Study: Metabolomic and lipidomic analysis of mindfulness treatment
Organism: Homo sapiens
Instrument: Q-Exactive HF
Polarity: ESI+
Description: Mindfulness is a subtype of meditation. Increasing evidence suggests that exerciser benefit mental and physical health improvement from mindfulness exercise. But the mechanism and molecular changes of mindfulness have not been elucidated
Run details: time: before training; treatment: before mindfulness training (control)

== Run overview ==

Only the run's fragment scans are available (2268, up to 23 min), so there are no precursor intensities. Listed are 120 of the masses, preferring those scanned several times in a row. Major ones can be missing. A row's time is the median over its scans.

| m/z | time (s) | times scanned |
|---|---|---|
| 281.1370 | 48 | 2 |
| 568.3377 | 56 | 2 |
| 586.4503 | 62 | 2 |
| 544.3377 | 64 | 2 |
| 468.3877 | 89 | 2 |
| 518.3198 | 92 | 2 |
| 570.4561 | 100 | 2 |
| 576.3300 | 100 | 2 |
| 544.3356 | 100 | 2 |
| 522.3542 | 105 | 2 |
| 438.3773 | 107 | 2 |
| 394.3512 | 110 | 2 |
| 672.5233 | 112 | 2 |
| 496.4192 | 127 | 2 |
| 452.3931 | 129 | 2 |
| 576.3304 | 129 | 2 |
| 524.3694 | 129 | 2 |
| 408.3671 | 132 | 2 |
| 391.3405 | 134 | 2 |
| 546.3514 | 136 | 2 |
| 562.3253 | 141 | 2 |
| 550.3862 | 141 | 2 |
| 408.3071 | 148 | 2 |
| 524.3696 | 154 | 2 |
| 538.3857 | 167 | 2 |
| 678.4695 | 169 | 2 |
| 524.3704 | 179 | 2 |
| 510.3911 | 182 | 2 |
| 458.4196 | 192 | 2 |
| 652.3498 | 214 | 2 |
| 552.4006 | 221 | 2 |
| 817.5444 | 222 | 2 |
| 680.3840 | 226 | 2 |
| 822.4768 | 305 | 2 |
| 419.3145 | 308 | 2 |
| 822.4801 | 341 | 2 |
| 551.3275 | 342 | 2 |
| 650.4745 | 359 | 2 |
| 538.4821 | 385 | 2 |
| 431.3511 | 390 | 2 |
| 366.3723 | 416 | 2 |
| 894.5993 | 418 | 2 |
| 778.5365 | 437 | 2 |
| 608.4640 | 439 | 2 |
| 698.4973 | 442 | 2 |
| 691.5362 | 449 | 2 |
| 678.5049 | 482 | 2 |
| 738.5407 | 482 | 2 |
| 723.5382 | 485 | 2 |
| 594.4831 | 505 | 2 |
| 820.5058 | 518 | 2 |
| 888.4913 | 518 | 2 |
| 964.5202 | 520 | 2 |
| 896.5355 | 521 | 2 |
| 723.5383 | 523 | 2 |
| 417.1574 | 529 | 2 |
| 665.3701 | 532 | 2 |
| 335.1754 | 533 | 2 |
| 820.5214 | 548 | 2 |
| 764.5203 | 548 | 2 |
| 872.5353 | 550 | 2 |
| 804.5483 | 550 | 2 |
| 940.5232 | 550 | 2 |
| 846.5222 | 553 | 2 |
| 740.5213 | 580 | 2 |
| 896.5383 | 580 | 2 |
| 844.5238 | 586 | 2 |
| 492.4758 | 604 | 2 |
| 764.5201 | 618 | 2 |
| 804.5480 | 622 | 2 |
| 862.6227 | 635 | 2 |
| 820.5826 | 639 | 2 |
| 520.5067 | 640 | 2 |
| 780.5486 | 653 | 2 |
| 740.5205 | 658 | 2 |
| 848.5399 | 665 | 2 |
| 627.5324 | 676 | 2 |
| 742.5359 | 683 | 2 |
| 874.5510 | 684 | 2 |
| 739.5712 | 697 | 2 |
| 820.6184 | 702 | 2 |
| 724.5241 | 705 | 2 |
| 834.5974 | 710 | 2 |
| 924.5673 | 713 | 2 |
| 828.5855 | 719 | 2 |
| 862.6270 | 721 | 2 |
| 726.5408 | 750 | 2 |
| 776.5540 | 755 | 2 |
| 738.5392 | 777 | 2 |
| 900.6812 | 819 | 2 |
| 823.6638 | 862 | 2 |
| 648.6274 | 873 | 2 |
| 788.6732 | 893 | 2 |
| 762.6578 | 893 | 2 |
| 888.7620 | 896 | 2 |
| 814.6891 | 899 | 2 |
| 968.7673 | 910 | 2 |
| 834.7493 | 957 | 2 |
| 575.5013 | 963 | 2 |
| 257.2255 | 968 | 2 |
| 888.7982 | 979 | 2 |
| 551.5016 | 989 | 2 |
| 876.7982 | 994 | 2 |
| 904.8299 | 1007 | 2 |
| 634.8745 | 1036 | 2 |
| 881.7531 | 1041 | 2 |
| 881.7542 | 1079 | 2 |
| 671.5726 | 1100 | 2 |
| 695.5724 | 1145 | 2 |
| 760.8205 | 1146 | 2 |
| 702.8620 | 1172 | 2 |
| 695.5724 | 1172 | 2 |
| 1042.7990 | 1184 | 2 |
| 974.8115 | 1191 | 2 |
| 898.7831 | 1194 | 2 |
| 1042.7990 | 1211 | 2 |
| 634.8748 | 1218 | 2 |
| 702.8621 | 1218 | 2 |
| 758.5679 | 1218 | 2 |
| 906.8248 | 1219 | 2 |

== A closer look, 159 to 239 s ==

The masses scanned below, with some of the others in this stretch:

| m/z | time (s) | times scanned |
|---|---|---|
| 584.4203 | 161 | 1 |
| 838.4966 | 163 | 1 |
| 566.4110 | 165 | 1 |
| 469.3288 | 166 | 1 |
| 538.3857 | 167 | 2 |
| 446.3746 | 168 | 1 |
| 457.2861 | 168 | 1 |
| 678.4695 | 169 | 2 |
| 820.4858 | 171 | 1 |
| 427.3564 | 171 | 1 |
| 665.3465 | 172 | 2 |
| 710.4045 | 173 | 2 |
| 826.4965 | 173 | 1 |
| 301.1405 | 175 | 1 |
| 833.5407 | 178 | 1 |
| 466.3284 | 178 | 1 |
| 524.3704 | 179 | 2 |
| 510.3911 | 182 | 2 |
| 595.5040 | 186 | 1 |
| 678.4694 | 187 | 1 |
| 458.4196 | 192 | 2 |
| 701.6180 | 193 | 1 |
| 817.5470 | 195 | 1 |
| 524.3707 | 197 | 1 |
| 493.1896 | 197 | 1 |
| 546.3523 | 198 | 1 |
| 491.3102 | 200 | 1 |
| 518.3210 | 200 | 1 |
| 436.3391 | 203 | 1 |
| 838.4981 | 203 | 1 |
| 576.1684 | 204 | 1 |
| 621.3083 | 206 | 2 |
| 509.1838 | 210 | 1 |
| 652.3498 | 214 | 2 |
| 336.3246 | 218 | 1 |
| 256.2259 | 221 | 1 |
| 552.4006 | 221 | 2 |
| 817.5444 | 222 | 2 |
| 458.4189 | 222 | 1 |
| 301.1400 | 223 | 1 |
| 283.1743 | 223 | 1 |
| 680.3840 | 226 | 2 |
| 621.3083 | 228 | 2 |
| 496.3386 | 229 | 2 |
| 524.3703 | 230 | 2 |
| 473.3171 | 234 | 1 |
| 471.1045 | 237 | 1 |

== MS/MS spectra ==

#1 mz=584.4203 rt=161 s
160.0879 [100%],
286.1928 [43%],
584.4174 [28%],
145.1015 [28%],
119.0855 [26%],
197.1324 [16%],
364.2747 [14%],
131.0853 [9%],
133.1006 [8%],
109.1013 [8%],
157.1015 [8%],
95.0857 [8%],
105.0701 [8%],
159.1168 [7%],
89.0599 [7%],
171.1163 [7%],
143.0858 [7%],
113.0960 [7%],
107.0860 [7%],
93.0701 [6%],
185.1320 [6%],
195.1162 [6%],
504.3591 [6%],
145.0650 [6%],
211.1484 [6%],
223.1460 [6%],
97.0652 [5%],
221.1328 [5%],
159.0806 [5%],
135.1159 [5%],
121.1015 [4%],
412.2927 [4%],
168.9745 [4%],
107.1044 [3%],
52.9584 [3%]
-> Low-mass fragments fit 171.1163 C13H15+, 159.1168 C12H15+, 157.1015 C12H13+, 145.1015 C11H13+, 143.0858 C11H11+, 131.0853 C10H11+, 119.0855 C9H11+, 113.0960 C7H13O+, 109.1013 C8H13+, 107.0860 C8H11+, 105.0701 C8H9+, 97.0652 C6H9O+, 95.0857 C7H11+, 93.0701 C7H9+, 89.0599 C4H9O2+.

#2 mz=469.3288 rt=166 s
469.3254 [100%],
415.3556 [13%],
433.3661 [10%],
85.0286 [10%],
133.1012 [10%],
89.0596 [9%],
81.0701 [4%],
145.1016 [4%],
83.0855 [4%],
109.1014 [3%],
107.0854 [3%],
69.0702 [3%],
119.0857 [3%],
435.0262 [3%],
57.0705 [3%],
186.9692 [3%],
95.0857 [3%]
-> Low-mass fragments fit 145.1016 C11H13+, 133.1012 C10H13+, 119.0857 C9H11+, 109.1014 C8H13+, 107.0854 C8H11+, 95.0857 C7H11+, 89.0596 C4H9O2+, 85.0286 C4H5O2+, 83.0855 C6H11+, 81.0701 C6H9+, 69.0702 C5H9+, 57.0705 C4H9+.

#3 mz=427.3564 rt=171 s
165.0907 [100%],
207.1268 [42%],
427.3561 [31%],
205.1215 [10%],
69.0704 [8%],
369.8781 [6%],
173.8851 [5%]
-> C29H47O2+; most likely C29H46O2 as [M+H]+. No structure assigned. Estimated probability 0.83. Likely class: Prenol lipids.
Ranked candidates for C29H46O2 [M+H]+:
  CC(C)=CCCC(C)=CCCC(C)CCCC1(C)CCc2c(C)c(O)c(C)c(C)c2O1, p=48%
  none of these, p=52%
Peaks:
  m/z 69.0704 C5H9+
  m/z 165.0907 C10H13O2+
  m/z 205.1215 C13H17O2+
  m/z 427.3561 precursor

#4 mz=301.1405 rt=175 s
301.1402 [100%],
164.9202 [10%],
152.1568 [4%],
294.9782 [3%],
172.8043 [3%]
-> The ion is C16H22NaO4+. This ion alone may not settle the call.

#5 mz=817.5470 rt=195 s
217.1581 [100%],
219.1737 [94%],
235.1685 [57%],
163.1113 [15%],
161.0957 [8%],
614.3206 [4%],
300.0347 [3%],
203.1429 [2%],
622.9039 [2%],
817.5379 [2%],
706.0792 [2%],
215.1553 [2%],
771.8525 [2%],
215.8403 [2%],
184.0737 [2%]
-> Ion formula probably C48H73N4O7+. A better scan would help confirm this. Estimated probability 0.73.
Peaks:
  m/z 161.0957 C11H13O+
  m/z 163.1113 C11H15O+
  m/z 217.1581 C15H21O+
  m/z 219.1737 C15H23O+

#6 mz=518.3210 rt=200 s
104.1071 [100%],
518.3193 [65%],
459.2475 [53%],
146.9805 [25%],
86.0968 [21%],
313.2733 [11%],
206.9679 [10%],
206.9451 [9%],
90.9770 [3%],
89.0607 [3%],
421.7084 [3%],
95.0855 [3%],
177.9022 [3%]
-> Lipid LPC 16:0 (C24H50NO7P, [M+Na]+), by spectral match. Compound class: lysophosphatidylcholine.
Peaks:
  m/z 86.0968 C5H12N+
  m/z 95.0855 C7H11+
  m/z 104.1071 C5H14NO+
  m/z 313.2733 C19H37O3+
  m/z 459.2475 C21H41NaO7P+ (C3H9N lost)
  m/z 518.3193 precursor

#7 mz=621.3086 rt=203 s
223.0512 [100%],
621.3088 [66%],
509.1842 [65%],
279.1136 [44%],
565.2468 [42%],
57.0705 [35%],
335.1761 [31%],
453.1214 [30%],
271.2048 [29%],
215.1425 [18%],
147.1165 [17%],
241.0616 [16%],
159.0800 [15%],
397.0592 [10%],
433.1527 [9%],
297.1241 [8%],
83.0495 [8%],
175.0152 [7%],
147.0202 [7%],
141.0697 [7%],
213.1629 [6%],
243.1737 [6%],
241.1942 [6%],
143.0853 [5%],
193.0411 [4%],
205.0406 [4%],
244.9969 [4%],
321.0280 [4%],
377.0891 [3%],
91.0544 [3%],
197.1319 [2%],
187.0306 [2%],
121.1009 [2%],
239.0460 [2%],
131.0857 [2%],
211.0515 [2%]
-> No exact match. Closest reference: Bis (2,4-di-tert-butylphenyl) pentaerythritol diphosphite, CC(C)(C)c1ccc(OP2OCC3(CO2)COP(Oc2ccc(C(C)(C)C)cc2C(C)(C)C)OC3)c(C(C)(C)C)c1 ([M+H]+ 605.3155), shifted by +15.9949 (+O). Formula C33H50O7P2, [M+H]+. The link is tentative.
Peaks:
  m/z 57.0705 C4H9+
  m/z 83.0495 C5H7O+
  m/z 91.0544 C7H7+
  m/z 121.1009 C9H13+
  m/z 131.0857 C10H11+
  m/z 141.0697 C11H9+
  m/z 143.0853 C11H11+
  m/z 147.0202 C5H8O3P+
  m/z 147.1165 C11H15+
  m/z 159.0800 C11H11O+
  m/z 175.0152 C6H8O4P+
  m/z 197.1319 C15H17+
  m/z 211.0515 C10H12O3P+
  m/z 215.1425 C15H19O+
  m/z 223.0512 C11H12O3P+
  m/z 239.0460 C11H12O4P+
  m/z 243.1737 C17H23O+
  m/z 271.2048 C19H27O+
  m/z 279.1136 C15H20O3P+
  m/z 297.1241 C15H22O4P+
  m/z 453.1214 C21H27O7P2+ (C12H24 lost)
  m/z 509.1842 C25H35O7P2+ (C8H16 lost)
  m/z 621.3088 precursor

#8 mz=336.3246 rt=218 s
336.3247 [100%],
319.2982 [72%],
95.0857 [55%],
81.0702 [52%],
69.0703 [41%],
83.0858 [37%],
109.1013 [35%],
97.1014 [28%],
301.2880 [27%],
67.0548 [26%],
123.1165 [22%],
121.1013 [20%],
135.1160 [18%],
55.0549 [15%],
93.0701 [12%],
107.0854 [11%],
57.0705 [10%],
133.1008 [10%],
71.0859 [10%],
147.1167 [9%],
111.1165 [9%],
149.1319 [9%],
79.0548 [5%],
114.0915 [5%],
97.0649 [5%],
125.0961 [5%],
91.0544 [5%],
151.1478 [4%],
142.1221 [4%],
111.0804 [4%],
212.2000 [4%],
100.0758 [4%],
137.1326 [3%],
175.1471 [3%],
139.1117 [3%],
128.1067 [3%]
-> The ion is C22H42NO+. Estimated probability 0.99.
Peaks:
  m/z 55.0549 C4H7+
  m/z 57.0705 C4H9+
  m/z 67.0548 C5H7+
  m/z 69.0703 C5H9+
  m/z 71.0859 C5H11+
  m/z 79.0548 C6H7+
  m/z 81.0702 C6H9+
  m/z 83.0858 C6H11+
  m/z 91.0544 C7H7+
  m/z 93.0701 C7H9+
  m/z 95.0857 C7H11+
  m/z 97.0649 C6H9O+
  m/z 97.1014 C7H13+
  m/z 100.0758 C5H10NO+
  m/z 107.0854 C8H11+
  m/z 109.1013 C8H13+
  m/z 111.0804 C7H11O+
  m/z 111.1165 C8H15+
  m/z 114.0915 C6H12NO+
  m/z 121.1013 C9H13+
  m/z 123.1165 C9H15+
  m/z 125.0961 C8H13O+
  m/z 128.1067 C7H14NO+
  m/z 133.1008 C10H13+
  m/z 135.1160 C10H15+
  m/z 137.1326 C10H17+ (C12H25NO lost)
  m/z 139.1117 C9H15O+ (C13H27N lost)
  m/z 142.1221 C8H16NO+ (C14H26 lost)
  m/z 147.1167 C11H15+
  m/z 149.1319 C11H17+ (C11H25NO lost)
  m/z 151.1478 C11H19+ (C11H23NO lost)
  m/z 301.2880 C22H37+ (H2O + NH3 lost)
  m/z 336.3247 precursor

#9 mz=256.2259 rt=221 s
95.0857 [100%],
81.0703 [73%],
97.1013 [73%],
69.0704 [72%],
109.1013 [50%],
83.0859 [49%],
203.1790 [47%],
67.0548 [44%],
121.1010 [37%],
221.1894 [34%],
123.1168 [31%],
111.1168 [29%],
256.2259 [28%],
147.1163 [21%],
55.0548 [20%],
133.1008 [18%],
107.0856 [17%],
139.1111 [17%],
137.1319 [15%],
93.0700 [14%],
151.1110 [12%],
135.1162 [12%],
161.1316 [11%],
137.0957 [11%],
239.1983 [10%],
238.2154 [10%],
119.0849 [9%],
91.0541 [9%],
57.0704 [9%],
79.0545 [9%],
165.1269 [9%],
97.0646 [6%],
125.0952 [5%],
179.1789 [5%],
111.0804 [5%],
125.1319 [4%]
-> The ion is C15H30NO2+. Estimated probability 1.00.
Peaks:
  m/z 55.0548 C4H7+
  m/z 57.0704 C4H9+ (C11H21NO2 lost)
  m/z 67.0548 C5H7+ (C10H23NO2 lost)
  m/z 69.0704 C5H9+ (C10H21NO2 lost)
  m/z 79.0545 C6H7+
  m/z 81.0703 C6H9+ (C9H21NO2 lost)
  m/z 83.0859 C6H11+ (C9H19NO2 lost)
  m/z 91.0541 C7H7+
  m/z 93.0700 C7H9+
  m/z 95.0857 C7H11+ (C8H19NO2 lost)
  m/z 97.0646 C6H9O+ (C9H21NO lost)
  m/z 97.1013 C7H13+ (C8H17NO2 lost)
  m/z 107.0856 C8H11+
  m/z 109.1013 C8H13+ (C7H17NO2 lost)
  m/z 111.0804 C7H11O+ (C8H19NO lost)
  m/z 111.1168 C8H15+ (C7H15NO2 lost)
  m/z 119.0849 C9H11+
  m/z 121.1010 C9H13+
  m/z 123.1168 C9H15+ (C6H15NO2 lost)
  m/z 125.0952 C8H13O+ (C7H17NO lost)
  m/z 125.1319 C9H17+ (C6H13NO2 lost)
  m/z 133.1008 C10H13+
  m/z 135.1162 C10H15+
  m/z 137.0957 C9H13O+
  m/z 137.1319 C10H17+ (C5H13NO2 lost)
  m/z 139.1111 C9H15O+ (C6H15NO lost)
  m/z 179.1789 C13H23+ (C2H7NO2 lost)
  m/z 203.1790 C15H23+ (2 H2O + NH3 lost)
  m/z 221.1894 C15H25O+ (H2O + NH3 lost)
  m/z 256.2259 precursor

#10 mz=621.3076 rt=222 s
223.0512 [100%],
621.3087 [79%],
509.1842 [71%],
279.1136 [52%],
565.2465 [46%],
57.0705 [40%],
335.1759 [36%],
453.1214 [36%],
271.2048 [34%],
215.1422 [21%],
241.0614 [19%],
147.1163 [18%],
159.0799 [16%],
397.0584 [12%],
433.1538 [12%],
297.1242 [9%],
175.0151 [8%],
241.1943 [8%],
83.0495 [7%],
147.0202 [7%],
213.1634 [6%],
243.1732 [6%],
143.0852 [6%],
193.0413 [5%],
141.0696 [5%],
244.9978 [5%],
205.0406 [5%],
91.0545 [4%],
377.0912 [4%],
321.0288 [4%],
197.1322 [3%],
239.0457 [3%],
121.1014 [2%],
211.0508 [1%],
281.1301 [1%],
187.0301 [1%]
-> Level 3: related to the [M+H]+ ion of Bis (2,4-di-tert-butylphenyl) pentaerythritol diphosphite, CC(C)(C)c1ccc(OP2OCC3(CO2)COP(Oc2ccc(C(C)(C)C)cc2C(C)(C)C)OC3)c(C(C)(C)C)c1, with +O (+15.9949 Da). Likely C33H50O7P2, observed as [M+H]+. The link is tentative.
Peaks:
  m/z 57.0705 C4H9+
  m/z 83.0495 C5H7O+
  m/z 91.0545 C7H7+
  m/z 121.1014 C9H13+
  m/z 141.0696 C11H9+
  m/z 143.0852 C11H11+
  m/z 147.0202 C5H8O3P+
  m/z 147.1163 C11H15+
  m/z 159.0799 C11H11O+
  m/z 175.0151 C6H8O4P+
  m/z 197.1322 C15H17+
  m/z 213.1634 C16H21+
  m/z 223.0512 C11H12O3P+
  m/z 271.2048 C19H27O+
  m/z 279.1136 C15H20O3P+
  m/z 297.1242 C15H22O4P+
  m/z 335.1759 C12H33O6P2+
  m/z 377.0912 C15H23O7P2+
  m/z 453.1214 C21H27O7P2+ (C12H24 lost)
  m/z 509.1842 C25H35O7P2+ (C8H16 lost)
  m/z 621.3087 precursor

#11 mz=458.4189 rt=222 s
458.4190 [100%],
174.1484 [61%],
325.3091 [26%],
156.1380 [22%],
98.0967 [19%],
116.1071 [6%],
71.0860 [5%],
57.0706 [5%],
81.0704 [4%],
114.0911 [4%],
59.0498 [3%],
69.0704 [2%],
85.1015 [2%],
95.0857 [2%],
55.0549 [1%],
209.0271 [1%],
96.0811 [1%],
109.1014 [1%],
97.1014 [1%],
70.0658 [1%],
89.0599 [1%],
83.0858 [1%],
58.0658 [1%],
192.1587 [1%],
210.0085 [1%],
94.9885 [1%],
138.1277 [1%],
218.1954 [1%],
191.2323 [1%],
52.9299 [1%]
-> The ion is C27H56NO4+. Estimated probability 0.99. Likely class: Fatty Acyls.
Peaks:
  m/z 57.0706 C4H9+
  m/z 59.0498 C3H7O+
  m/z 69.0704 C5H9+
  m/z 71.0860 C5H11+
  m/z 81.0704 C6H9+
  m/z 98.0967 C6H12N+
  m/z 114.0911 C6H12NO+
  m/z 116.1071 C6H14NO+
  m/z 156.1380 C9H18NO+
  m/z 174.1484 C9H20NO2+
  m/z 325.3091 C21H41O2+ (C6H15NO2 lost)
  m/z 458.4190 precursor

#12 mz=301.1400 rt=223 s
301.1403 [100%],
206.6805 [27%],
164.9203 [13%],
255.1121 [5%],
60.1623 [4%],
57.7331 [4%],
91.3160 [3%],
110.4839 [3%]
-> The ion is C16H22NaO4+. This ion alone may not settle the call.

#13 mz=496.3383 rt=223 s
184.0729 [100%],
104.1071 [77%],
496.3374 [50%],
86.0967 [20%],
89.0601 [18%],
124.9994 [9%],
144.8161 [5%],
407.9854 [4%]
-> LPC 16:0, C24H50NO7P, [M+H]+; lysophosphatidylcholine by its class-specific fragments.
Peaks:
  m/z 86.0967 C5H12N+
  m/z 104.1071 C5H14NO+
  m/z 124.9994 C2H6O4P+
  m/z 184.0729 C5H15NO4P+
  m/z 496.3374 precursor

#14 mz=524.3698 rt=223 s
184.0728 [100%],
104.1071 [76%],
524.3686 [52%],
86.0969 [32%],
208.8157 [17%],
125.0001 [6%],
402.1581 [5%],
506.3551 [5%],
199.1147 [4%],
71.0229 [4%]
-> Lipid: LPC 18:0 (C26H54NO7P, [M+H]+).
Peaks:
  m/z 86.0969 C5H12N+
  m/z 104.1071 C5H14NO+
  m/z 125.0001 C2H6O4P+
  m/z 184.0728 C5H15NO4P+
  m/z 524.3686 precursor

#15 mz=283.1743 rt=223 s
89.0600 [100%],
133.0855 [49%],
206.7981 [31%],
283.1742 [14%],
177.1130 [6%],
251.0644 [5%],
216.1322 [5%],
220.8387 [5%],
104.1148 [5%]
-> Hexaethylene glycol, OCCOCCOCCOCCOCCOCCO or a close isomer (C12H26O7, [M+H]+). Estimated probability 0.91.
Ranked candidates for C12H26O7 [M+H]+:
  Hexaethylene glycol, OCCOCCOCCOCCOCCOCCO, p=46%
  none of these, p=54%
Peaks:
  m/z 89.0600 C4H9O2+ (C8H18O5 lost)
  m/z 133.0855 C6H13O3+ (C6H14O4 lost)
  m/z 177.1130 C8H17O4+ (C4H10O3 lost)
  m/z 283.1742 precursor

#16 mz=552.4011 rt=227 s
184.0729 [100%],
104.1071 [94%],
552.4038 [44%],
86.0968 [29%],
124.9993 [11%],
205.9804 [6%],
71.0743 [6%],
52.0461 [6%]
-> [M+H]+ of LPC 20:0, C28H58NO7P (rule-based lipid annotation). The spectrum gives chain length, not branching or attachment site.
Peaks:
  m/z 86.0968 C5H12N+
  m/z 104.1071 C5H14NO+
  m/z 124.9993 C2H6O4P+
  m/z 184.0729 C5H15NO4P+
  m/z 552.4038 precursor

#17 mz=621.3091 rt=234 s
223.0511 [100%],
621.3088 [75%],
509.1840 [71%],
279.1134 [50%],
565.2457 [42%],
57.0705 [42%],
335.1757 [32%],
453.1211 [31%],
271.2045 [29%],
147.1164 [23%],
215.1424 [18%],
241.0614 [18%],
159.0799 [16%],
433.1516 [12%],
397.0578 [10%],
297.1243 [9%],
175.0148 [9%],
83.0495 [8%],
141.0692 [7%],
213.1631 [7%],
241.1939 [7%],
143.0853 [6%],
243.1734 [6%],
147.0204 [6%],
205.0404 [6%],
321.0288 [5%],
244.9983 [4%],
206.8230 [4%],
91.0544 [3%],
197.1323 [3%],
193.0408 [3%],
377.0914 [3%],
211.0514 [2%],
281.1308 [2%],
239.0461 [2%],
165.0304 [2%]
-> C33H51O7P2+; most likely C33H50O7P2 as [M+H]+. No structure assigned. Estimated probability 0.98. Likely class: Benzene and substituted derivatives.
Peaks:
  m/z 57.0705 C4H9+
  m/z 83.0495 C5H7O+
  m/z 141.0692 C11H9+
  m/z 143.0853 C11H11+
  m/z 147.0204 C5H8O3P+
  m/z 147.1164 C11H15+
  m/z 159.0799 C11H11O+
  m/z 175.0148 C6H8O4P+
  m/z 213.1631 C16H21+
  m/z 215.1424 C15H19O+
  m/z 223.0511 C11H12O3P+
  m/z 244.9983 C5H11O7P2+
  m/z 279.1134 C8H25O6P2+
  m/z 297.1243 C15H22O4P+
  m/z 321.0288 C11H15O7P2+
  m/z 335.1757 C12H33O6P2+
  m/z 509.1840 C25H35O7P2+ (C8H16 lost)
  m/z 621.3088 precursor

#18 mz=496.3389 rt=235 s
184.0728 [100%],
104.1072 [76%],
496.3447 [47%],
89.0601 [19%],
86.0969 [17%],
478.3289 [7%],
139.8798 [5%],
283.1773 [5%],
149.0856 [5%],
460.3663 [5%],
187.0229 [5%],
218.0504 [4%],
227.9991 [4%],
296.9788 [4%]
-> Fragments are those of a lysophosphatidylcholine. Mass fits LPC 16:0, C24H50NO7P, as [M+H]+. The spectrum gives chain length, not branching or attachment site.
Peaks:
  m/z 86.0969 C5H12N+
  m/z 104.1072 C5H14NO+
  m/z 184.0728 C5H15NO4P+
  m/z 478.3289 C24H49NO6P+ (H2O lost)
  m/z 496.3447 precursor

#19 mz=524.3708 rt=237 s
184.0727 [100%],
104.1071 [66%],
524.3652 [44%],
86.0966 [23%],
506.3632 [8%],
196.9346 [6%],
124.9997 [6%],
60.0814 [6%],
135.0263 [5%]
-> Lipid: LPC 18:0 (C26H54NO7P, [M+H]+).
Peaks:
  m/z 60.0814 C3H10N+
  m/z 86.0966 C5H12N+
  m/z 104.1071 C5H14NO+
  m/z 124.9997 C2H6O4P+
  m/z 184.0727 C5H15NO4P+
  m/z 506.3632 C26H53NO6P+ (H2O lost)

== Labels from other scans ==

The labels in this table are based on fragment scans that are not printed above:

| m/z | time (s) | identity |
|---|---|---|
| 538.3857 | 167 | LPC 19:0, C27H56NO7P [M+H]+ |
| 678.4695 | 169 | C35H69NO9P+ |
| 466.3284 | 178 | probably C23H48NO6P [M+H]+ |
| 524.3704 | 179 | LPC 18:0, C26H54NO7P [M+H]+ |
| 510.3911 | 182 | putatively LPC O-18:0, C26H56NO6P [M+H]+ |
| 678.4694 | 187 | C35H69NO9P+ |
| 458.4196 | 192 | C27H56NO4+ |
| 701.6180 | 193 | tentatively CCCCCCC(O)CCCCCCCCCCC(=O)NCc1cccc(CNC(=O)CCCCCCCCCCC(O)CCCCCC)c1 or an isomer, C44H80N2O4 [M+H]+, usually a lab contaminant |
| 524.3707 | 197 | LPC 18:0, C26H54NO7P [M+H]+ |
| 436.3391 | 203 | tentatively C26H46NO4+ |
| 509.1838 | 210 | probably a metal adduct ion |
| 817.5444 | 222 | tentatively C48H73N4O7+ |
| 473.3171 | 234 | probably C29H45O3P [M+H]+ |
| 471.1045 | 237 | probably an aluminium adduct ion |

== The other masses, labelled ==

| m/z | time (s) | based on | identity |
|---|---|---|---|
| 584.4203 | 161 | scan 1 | unknown |
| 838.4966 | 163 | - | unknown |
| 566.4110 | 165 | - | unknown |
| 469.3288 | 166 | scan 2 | unknown |
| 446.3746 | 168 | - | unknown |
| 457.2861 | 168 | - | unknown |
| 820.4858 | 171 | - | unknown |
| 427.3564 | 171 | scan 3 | probably C29H46O2 [M+H]+ |
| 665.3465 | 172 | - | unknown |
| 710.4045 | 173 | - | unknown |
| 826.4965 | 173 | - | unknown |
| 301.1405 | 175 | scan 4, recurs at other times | probably C16H22NaO4+ (perhaps background, or a peak's tail) |
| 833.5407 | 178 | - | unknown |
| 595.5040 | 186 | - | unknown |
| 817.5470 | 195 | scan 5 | tentatively C48H73N4O7+ |
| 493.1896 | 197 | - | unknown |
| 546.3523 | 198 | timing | probably [M+Na]+ of the molecule that gives 524.3707 (LPC 18:0) |
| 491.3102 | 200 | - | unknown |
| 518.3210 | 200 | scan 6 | putatively LPC 16:0, C24H50NO7P [M+Na]+ |
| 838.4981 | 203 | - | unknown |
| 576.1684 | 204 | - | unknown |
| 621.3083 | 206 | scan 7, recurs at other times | probably C33H50O7P2 [M+H]+ (perhaps background, or a peak's tail) |
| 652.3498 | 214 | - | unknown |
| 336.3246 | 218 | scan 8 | C22H42NO+ |
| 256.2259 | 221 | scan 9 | C15H30NO2+ |
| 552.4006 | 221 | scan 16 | LPC 20:0, C28H58NO7P [M+H]+ |
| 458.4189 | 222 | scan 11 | C27H56NO4+ |
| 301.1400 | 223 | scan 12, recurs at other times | probably C16H22NaO4+ (perhaps background, or a peak's tail) |
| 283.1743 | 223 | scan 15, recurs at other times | Hexaethylene glycol or an isomer, C12H26O7 [M+H]+, usually a lab contaminant (perhaps background, or a peak's tail) |
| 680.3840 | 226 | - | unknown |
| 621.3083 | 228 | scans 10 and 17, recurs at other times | probably C33H50O7P2 [M+H]+ (perhaps background, or a peak's tail) |
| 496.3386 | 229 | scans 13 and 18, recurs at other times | LPC 16:0, C24H50NO7P [M+H]+ (perhaps background, or a peak's tail) |
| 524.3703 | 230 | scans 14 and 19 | LPC 18:0, C26H54NO7P [M+H]+ |

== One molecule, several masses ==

- At 197 s, 2 masses probably come from one molecule, LPC 18:0 (C26H54NO7P): 524.3707 [M+H]+ and 546.3523 [M+Na]+.